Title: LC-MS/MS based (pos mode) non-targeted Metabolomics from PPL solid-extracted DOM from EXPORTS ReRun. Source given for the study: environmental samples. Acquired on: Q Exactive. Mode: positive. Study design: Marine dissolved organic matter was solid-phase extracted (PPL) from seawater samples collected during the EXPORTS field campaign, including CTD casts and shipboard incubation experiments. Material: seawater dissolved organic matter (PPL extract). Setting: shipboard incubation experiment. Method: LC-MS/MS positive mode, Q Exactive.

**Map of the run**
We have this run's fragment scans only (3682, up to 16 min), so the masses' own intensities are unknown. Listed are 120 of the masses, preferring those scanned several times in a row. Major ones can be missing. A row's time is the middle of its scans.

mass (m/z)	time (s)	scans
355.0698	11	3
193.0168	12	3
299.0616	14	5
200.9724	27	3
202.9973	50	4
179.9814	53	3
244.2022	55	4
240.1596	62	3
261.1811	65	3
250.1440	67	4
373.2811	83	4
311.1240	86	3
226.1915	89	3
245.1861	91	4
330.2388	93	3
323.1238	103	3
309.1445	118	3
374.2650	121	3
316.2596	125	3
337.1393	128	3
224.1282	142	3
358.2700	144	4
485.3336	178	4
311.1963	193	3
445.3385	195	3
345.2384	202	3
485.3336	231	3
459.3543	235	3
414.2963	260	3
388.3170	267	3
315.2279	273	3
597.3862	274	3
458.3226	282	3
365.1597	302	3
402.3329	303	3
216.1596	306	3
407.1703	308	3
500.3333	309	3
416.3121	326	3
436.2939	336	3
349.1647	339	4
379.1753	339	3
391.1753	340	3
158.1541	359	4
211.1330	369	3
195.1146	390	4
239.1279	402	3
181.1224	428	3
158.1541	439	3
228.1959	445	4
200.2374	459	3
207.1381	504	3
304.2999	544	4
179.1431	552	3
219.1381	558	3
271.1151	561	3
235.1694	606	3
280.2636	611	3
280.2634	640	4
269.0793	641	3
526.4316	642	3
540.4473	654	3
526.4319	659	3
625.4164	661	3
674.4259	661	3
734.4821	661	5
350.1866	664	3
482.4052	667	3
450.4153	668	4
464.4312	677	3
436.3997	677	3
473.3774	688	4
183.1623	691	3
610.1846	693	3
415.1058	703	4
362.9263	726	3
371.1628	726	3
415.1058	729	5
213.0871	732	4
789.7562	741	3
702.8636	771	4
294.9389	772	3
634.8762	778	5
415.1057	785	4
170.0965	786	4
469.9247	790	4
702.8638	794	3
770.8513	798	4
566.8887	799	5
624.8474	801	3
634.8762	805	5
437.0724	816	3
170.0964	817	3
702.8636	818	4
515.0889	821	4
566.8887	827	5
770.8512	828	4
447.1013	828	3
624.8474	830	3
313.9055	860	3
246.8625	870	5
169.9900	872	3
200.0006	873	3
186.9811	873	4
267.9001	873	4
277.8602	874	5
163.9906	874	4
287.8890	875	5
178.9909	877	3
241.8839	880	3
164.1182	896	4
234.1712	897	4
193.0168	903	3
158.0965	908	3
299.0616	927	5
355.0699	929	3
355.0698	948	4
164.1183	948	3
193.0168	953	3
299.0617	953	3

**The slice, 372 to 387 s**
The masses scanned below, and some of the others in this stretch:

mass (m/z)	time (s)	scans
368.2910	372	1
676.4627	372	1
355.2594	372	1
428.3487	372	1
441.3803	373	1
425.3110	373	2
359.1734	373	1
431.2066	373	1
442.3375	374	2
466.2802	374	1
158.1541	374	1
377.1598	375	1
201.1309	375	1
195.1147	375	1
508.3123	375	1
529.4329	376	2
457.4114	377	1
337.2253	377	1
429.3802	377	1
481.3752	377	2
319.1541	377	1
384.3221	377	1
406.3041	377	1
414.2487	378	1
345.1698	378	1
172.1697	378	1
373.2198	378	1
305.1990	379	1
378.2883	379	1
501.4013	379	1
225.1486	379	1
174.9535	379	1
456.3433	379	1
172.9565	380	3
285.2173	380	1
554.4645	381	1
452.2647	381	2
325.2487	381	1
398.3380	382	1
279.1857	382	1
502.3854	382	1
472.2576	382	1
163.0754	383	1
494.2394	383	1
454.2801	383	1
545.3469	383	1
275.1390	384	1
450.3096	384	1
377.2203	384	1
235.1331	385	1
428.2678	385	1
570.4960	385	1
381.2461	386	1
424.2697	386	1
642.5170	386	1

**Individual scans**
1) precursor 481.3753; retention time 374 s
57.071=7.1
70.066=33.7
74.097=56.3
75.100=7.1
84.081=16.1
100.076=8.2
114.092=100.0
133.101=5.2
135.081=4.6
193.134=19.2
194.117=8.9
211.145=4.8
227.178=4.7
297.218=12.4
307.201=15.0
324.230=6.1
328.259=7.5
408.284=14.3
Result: Tentative formulas, best first: C26H49N4O4+ 0.20. Small ions: 133.101 C10H13+, 114.092 C6H12NO+, 100.076 C5H10NO+, 84.081 C5H10N+, 74.097 C4H12N+, 70.066 C4H8N+, 57.071 C4H9+.

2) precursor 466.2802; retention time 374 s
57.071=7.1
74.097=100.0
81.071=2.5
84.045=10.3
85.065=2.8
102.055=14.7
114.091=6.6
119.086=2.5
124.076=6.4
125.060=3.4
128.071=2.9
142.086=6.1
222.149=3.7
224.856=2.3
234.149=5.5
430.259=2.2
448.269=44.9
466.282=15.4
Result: Ion formula probably C25H40NO7+. Confidence 0.67.
Annotated peaks:
  57.071 C4H9+
  74.097 C4H12N+
  84.045 C4H6NO+
  102.055 C4H8NO2+
  114.091 C6H12NO+
  124.076 C7H10NO+
  142.086 C7H12NO2+
  234.149 C14H20NO2+
  466.282 C25H40NO7+ precursor

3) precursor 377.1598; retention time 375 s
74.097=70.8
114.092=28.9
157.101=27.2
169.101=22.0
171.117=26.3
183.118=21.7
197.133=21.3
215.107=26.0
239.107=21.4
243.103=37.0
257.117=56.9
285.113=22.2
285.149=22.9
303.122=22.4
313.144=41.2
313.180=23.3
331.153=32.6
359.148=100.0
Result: Precursor loses CH2O2 + H2O to 313.144, C6H10O5 to 215.107. Small ions: 171.117 C13H15+, 169.101 C13H13+, 114.092 C6H12NO+, 74.097 C4H12N+.

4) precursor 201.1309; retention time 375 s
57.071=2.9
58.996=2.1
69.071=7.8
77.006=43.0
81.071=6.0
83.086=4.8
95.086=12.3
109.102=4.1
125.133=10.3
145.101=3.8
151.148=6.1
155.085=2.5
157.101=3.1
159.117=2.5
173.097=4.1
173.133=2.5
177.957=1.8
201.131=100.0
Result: Ion formula C11H21OS+; adduct and structure open. Confidence 0.95.
Annotated peaks:
  57.071 C4H9+
  58.996 C2H3S+
  69.071 C5H9+
  77.006 C2H5OS+
  81.071 C6H9+
  83.086 C6H11+
  95.086 C7H11+
  109.102 C8H13+ (loss of C3H8OS)
  125.133 C9H17+ (loss of C2H4OS)
  151.148 C11H19+ (loss of H2OS)
  201.131 C11H21OS+ precursor

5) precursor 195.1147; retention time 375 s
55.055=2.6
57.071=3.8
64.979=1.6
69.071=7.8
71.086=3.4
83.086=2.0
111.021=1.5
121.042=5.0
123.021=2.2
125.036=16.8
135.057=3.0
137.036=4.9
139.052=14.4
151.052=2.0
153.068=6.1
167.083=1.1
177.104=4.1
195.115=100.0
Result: Tentatively Octylphosphonic acid, CCCCCCCCP(=O)(O)O or a related isomer (C8H19O3P, [M+H]+). Confidence 0.61. Likely class: Organic phosphonic acids and derivatives.
Annotated peaks:
  55.055 C4H7+
  57.071 C4H9+
  69.071 C5H9+
  71.086 C5H11+
  83.086 C6H11+
  111.021 C2H8O3P+ (loss of C6H12)
  123.021 C3H8O3P+ (loss of C5H12)
  125.036 C3H10O3P+ (loss of C5H10)
  137.036 C4H10O3P+ (loss of C4H10)
  139.052 C4H12O3P+ (loss of C4H8)
  151.052 C5H12O3P+ (loss of C3H8)
  153.068 C5H14O3P+ (loss of C3H6)
  167.083 C6H16O3P+ (loss of C2H4)
  195.115 C8H20O3P+ precursor
Ranked candidates for C8H19O3P [M+H]+:
  0.41 Octylphosphonic acid, CCCCCCCCP(=O)(O)O
  0.59 not listed

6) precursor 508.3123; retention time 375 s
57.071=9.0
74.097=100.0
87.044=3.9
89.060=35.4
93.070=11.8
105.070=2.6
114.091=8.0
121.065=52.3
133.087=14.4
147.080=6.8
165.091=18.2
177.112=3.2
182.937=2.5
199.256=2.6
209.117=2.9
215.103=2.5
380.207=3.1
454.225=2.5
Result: Ion formula C24H46NO10+; adduct and structure open. Confidence 0.94. Likely class: Phenol ethers.
Annotated peaks:
  57.071 C4H9+
  89.060 C4H9O2+
  93.070 C7H9+
  121.065 C8H9O+
  133.087 C6H13O3+
  147.080 C10H11O+
  165.091 C10H13O2+

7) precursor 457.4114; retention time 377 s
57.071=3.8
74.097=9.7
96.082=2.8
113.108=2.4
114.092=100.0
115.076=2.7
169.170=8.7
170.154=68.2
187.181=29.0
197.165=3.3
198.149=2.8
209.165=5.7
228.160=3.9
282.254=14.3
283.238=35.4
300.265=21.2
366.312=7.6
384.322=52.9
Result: Ion formula probably C25H53N4O3+. Confidence 0.53.
Annotated peaks:
  74.097 C4H12N+
  114.092 C6H12NO+
  169.170 C10H21N2+
  170.154 C10H20NO+
  187.181 C10H23N2O+
  209.165 C12H21N2O+
  282.254 C16H32N3O+
  283.238 C16H31N2O2+
  300.265 C16H34N3O2+

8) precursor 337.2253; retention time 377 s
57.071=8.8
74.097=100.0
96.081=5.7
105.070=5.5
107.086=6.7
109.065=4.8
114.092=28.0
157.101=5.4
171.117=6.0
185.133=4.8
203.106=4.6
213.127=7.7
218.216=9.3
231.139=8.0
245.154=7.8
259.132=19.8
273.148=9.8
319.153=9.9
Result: Small ions: 171.117 C13H15+, 114.092 C6H12NO+, 107.086 C8H11+, 105.070 C8H9+, 96.081 C6H10N+, 74.097 C4H12N+.

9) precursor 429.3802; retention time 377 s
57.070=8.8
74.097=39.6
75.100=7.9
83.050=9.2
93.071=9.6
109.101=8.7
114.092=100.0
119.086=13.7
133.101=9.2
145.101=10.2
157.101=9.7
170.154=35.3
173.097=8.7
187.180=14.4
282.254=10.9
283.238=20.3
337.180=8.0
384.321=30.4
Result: Small ions: 145.101 C11H13+, 119.086 C9H11+, 114.092 C6H12NO+, 93.071 C7H9+, 83.050 C5H7O+, 74.097 C4H12N+, 57.070 C4H9+.

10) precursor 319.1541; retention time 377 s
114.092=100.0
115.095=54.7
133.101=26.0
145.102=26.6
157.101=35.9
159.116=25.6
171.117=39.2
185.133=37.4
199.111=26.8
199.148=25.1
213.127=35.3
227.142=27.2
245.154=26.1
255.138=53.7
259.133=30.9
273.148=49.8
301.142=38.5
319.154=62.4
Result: Likely formula C18H22O5 ([M+H]+, ion C18H23O5+). Confidence 0.83.
Annotated peaks:
  133.101 C10H13+
  145.102 C11H13+
  157.101 C12H13+
  159.116 C12H15+
  171.117 C13H15+
  185.133 C14H17+
  199.111 C14H15O+
  199.148 C15H19+
  213.127 C15H17O+
  245.154 C16H21O2+ (loss of C2H2O3)
  319.154 C18H23O5+ precursor

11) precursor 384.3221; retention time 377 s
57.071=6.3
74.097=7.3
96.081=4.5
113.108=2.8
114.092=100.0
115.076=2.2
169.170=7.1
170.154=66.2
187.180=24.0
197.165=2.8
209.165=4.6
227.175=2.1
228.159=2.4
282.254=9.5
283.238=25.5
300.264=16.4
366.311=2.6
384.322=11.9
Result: Likely formula C21H41N3O3 ([M+H]+, ion C21H42N3O3+). Confidence 0.99. Likely class: Fatty Acyls.
Annotated peaks:
  57.071 C4H9+
  74.097 C4H12N+
  96.081 C6H10N+
  114.092 C6H12NO+
  169.170 C10H21N2+
  170.154 C10H20NO+
  187.180 C10H23N2O+
  209.165 C12H21N2O+
  282.254 C16H32N3O+
  283.238 C16H31N2O2+
  384.322 C21H42N3O3+ precursor

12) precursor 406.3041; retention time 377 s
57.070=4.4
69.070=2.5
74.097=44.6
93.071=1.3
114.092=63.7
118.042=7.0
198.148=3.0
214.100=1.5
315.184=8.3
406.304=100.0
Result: Comes out with scan 11, and together they fit one molecule, C21H41N3O3, as [M+H]+ there and [M+Na]+ here. The ion is then C21H41N3NaO3+.
Annotated peaks:
  57.070 C4H9+
  74.097 C4H12N+
  114.092 C6H12NO+
  118.042 C8H6O+•
  198.148 C11H20NO2+
  406.304 C21H41N3NaO3+ precursor

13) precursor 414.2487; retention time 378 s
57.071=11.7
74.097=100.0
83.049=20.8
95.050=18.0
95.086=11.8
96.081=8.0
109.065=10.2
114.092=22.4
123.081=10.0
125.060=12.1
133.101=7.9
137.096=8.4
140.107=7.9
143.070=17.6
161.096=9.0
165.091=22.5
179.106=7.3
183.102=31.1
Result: Ion formula C21H36NO7+; adduct and structure open. Confidence 0.99.
Annotated peaks:
  57.071 C4H9+
  74.097 C4H12N+
  83.049 C5H7O+
  95.050 C6H7O+
  95.086 C7H11+
  96.081 C6H10N+
  109.065 C7H9O+
  114.092 C6H12NO+
  123.081 C8H11O+
  125.060 C7H9O2+
  133.101 C10H13+
  137.096 C9H13O+
  140.107 C8H14NO+
  143.070 C7H11O3+
  161.096 C11H13O+
  165.091 C10H13O2+
  179.106 C11H15O2+
  183.102 C10H15O3+

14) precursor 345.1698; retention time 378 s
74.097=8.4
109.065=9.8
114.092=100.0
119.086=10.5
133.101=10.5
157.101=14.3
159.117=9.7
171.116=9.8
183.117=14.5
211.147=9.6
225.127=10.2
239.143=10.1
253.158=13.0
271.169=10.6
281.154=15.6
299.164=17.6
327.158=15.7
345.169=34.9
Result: Ion formula C20H25O5+; adduct and structure open. A better scan would help confirm this.

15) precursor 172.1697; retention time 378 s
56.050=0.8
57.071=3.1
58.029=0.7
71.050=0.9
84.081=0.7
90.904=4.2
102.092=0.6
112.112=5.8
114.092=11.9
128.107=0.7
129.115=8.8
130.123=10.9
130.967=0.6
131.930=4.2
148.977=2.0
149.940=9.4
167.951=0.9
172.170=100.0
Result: Likely formula C10H21NO ([M+H]+, ion C10H22NO+). Confidence 0.95.
Annotated peaks:
  56.050 C3H6N+
  57.071 C4H9+
  58.029 C2H4NO+
  71.050 C4H7O+
  84.081 C5H10N+ (loss of C5H12O)
  102.092 C5H12NO+ (loss of C5H10)
  112.112 C7H14N+ (loss of C3H8O)
  114.092 C6H12NO+ (loss of C4H10)
  128.107 C7H14NO+ (loss of C3H8)
  130.123 C7H16NO+ (loss of C3H6)
  172.170 C10H22NO+ precursor
Ranked candidates for C10H21NO [M+H]+:
  0.13 WS-23, CNC(=O)C(C)(C(C)C)C(C)C
  0.87 not listed

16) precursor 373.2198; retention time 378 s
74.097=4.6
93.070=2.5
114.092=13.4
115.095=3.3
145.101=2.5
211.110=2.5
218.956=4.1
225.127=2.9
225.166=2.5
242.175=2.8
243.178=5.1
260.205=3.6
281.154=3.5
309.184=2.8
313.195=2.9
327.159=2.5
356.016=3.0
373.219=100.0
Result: Small ions: 114.092 C6H12NO+, 93.070 C7H9+, 74.097 C4H12N+.

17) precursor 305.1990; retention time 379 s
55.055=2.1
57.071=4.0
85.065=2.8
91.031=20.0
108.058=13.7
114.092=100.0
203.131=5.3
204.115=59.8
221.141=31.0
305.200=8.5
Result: Tentative formulas, best first: C14H30N2O3P+ 0.08. Small ions: 114.092 C6H12NO+.

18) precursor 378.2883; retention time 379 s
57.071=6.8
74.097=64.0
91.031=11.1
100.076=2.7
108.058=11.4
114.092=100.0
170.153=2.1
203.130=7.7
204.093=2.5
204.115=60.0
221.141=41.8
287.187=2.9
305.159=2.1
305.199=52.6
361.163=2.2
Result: Small ions: 114.092 C6H12NO+, 74.097 C4H12N+.

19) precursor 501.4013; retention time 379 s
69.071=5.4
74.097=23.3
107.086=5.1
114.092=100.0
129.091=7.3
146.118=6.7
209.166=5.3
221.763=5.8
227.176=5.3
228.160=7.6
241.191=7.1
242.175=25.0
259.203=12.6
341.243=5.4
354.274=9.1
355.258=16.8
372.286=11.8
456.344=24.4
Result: Tentative formulas, best first: C26H53N4O5+ 0.10. Precursor loses C2H7N to 456.344. Small ions: 146.118 C7H16NO2+, 129.091 C7H13O2+, 114.092 C6H12NO+, 107.086 C8H11+, 74.097 C4H12N+.

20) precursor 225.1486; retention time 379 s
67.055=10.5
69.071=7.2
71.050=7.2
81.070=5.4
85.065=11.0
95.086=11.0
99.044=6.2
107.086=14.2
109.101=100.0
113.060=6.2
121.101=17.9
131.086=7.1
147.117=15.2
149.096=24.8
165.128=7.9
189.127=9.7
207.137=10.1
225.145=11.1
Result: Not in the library, but it fragments like 7-methylidene-10-oxo-4-propan-2-ylundec-5-enoic acid (C=C(C=CC(CCC(=O)O)C(C)C)CCC(C)=O) offset by -28.0313 = -C2H4. Likely C13H20O3, observed as [M+H]+. The link is tentative.
Annotated peaks:
  67.055 C5H7+
  69.071 C5H9+
  81.070 C6H9+
  85.065 C5H9O+
  95.086 C7H11+
  99.044 C5H7O2+
  107.086 C8H11+
  109.101 C8H13+
  113.060 C6H9O2+
  121.101 C9H13+
  131.086 C10H11+
  147.117 C11H15+ (loss of C2H6O3)
  149.096 C10H13O+ (loss of C3H8O2)
  165.128 C11H17O+ (loss of C2H4O2)
  189.127 C13H17O+ (loss of 2 H2O)

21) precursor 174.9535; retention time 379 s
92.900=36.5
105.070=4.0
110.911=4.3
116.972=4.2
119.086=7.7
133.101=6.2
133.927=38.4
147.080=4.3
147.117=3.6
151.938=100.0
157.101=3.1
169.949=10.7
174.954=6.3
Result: Likely inorganic or metal-containing ion. Confidence 0.80.

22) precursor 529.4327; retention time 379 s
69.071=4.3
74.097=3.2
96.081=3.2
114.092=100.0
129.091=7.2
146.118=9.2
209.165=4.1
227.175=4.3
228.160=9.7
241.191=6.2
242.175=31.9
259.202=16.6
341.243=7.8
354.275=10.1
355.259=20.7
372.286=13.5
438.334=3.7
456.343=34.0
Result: Tentative formulas, best first: C28H57N4O5+ 0.11. Small ions: 129.091 C7H13O2+, 114.092 C6H12NO+.

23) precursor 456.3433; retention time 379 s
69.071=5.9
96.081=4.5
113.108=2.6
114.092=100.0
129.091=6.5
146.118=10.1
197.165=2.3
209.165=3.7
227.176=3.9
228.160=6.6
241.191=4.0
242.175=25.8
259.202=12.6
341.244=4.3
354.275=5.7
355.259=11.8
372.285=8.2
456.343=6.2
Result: Likely formula C24H45N3O5 ([M+H]+, ion C24H46N3O5+). Confidence 0.98. Likely class: Fatty Acyls.
Annotated peaks:
  69.071 C5H9+
  96.081 C6H10N+
  114.092 C6H12NO+
  129.091 C7H13O2+
  146.118 C7H16NO2+
  228.160 C12H22NO3+
  242.175 C13H24NO3+
  259.202 C13H27N2O3+
  341.244 C18H33N2O4+
  456.343 C24H46N3O5+ precursor

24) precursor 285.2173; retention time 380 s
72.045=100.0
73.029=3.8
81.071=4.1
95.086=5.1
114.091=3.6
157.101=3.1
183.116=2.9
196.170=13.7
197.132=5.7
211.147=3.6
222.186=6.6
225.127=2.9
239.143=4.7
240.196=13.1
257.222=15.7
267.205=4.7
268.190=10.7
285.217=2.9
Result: Ion formula probably C15H29N2O3+. Confidence 0.79.
Annotated peaks:
  72.045 C3H6NO+
  81.071 C6H9+
  95.086 C7H11+
  196.170 C12H22NO+ (loss of C3H7NO2)
  222.186 C14H24NO+ (loss of CH5NO2)
  240.196 C14H26NO2+ (loss of CH3NO)
  257.222 C14H29N2O2+ (loss of CO)
  285.217 C15H29N2O3+ precursor

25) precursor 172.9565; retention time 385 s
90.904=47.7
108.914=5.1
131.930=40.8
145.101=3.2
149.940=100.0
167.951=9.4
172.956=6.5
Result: Likely inorganic or metal-containing ion. Confidence 0.80.

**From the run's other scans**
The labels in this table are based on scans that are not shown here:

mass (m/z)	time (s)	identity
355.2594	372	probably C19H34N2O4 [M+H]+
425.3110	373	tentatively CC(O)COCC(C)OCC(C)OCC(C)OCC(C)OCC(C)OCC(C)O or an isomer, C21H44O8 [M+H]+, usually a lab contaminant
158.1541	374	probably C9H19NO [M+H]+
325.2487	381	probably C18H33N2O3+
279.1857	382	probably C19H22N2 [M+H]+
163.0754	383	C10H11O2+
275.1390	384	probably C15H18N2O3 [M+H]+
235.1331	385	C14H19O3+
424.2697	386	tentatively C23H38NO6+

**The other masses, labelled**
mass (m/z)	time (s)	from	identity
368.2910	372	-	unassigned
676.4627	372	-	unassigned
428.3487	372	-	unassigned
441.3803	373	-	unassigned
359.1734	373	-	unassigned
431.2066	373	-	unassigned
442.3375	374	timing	probably [M+NH4]+ of the molecule that gives 425.3110 (tentatively CC(O)COCC(C)OCC(C)OCC(C)OCC(C)OCC(C)OCC(C)O or an isomer), usually a lab contaminant
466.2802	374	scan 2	tentatively C25H40NO7+
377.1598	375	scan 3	unassigned
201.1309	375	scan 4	C11H21OS+
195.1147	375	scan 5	tentatively Octylphosphonic acid or an isomer, C8H19O3P [M+H]+, usually a lab contaminant
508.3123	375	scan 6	C24H46NO10+
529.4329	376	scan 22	unassigned
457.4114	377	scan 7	tentatively C25H53N4O3+
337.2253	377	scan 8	unassigned
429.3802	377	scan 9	unassigned
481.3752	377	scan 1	unassigned
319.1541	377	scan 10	probably C18H22O5 [M+H]+
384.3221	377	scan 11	probably C21H41N3O3 [M+H]+
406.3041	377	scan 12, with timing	probably [M+Na]+ of the molecule that gives 384.3221 (C21H41N3O3)
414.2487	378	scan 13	C21H36NO7+
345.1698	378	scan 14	probably C20H25O5+
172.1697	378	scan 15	probably C10H21NO [M+H]+
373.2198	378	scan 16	unassigned
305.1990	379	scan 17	unassigned
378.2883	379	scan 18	unassigned
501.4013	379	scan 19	unassigned
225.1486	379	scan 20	probably C13H20O3 [M+H]+
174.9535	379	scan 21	probably an inorganic or metal-containing ion
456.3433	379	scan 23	probably C24H45N3O5 [M+H]+
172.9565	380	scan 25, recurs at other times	probably an inorganic or metal-containing ion (perhaps background, or a peak's tail)
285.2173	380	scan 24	tentatively C15H29N2O3+
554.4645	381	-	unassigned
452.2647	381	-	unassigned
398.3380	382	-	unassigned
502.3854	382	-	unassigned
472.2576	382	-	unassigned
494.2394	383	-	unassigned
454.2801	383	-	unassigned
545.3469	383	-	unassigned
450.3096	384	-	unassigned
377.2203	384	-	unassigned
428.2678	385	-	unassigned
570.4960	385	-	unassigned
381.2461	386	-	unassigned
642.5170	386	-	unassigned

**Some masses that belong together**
- At 373 s, 2 masses probably come from one molecule, tentatively CC(O)COCC(C)OCC(C)OCC(C)OCC(C)OCC(C)OCC(C)O or an isomer (C21H44O8), usually a lab contaminant: 425.3110 [M+H]+ and 442.3375 [M+NH4]+.
- At 377 s, 2 masses probably come from one molecule, C21H41N3O3: 384.3221 [M+H]+ and 406.3041 [M+Na]+.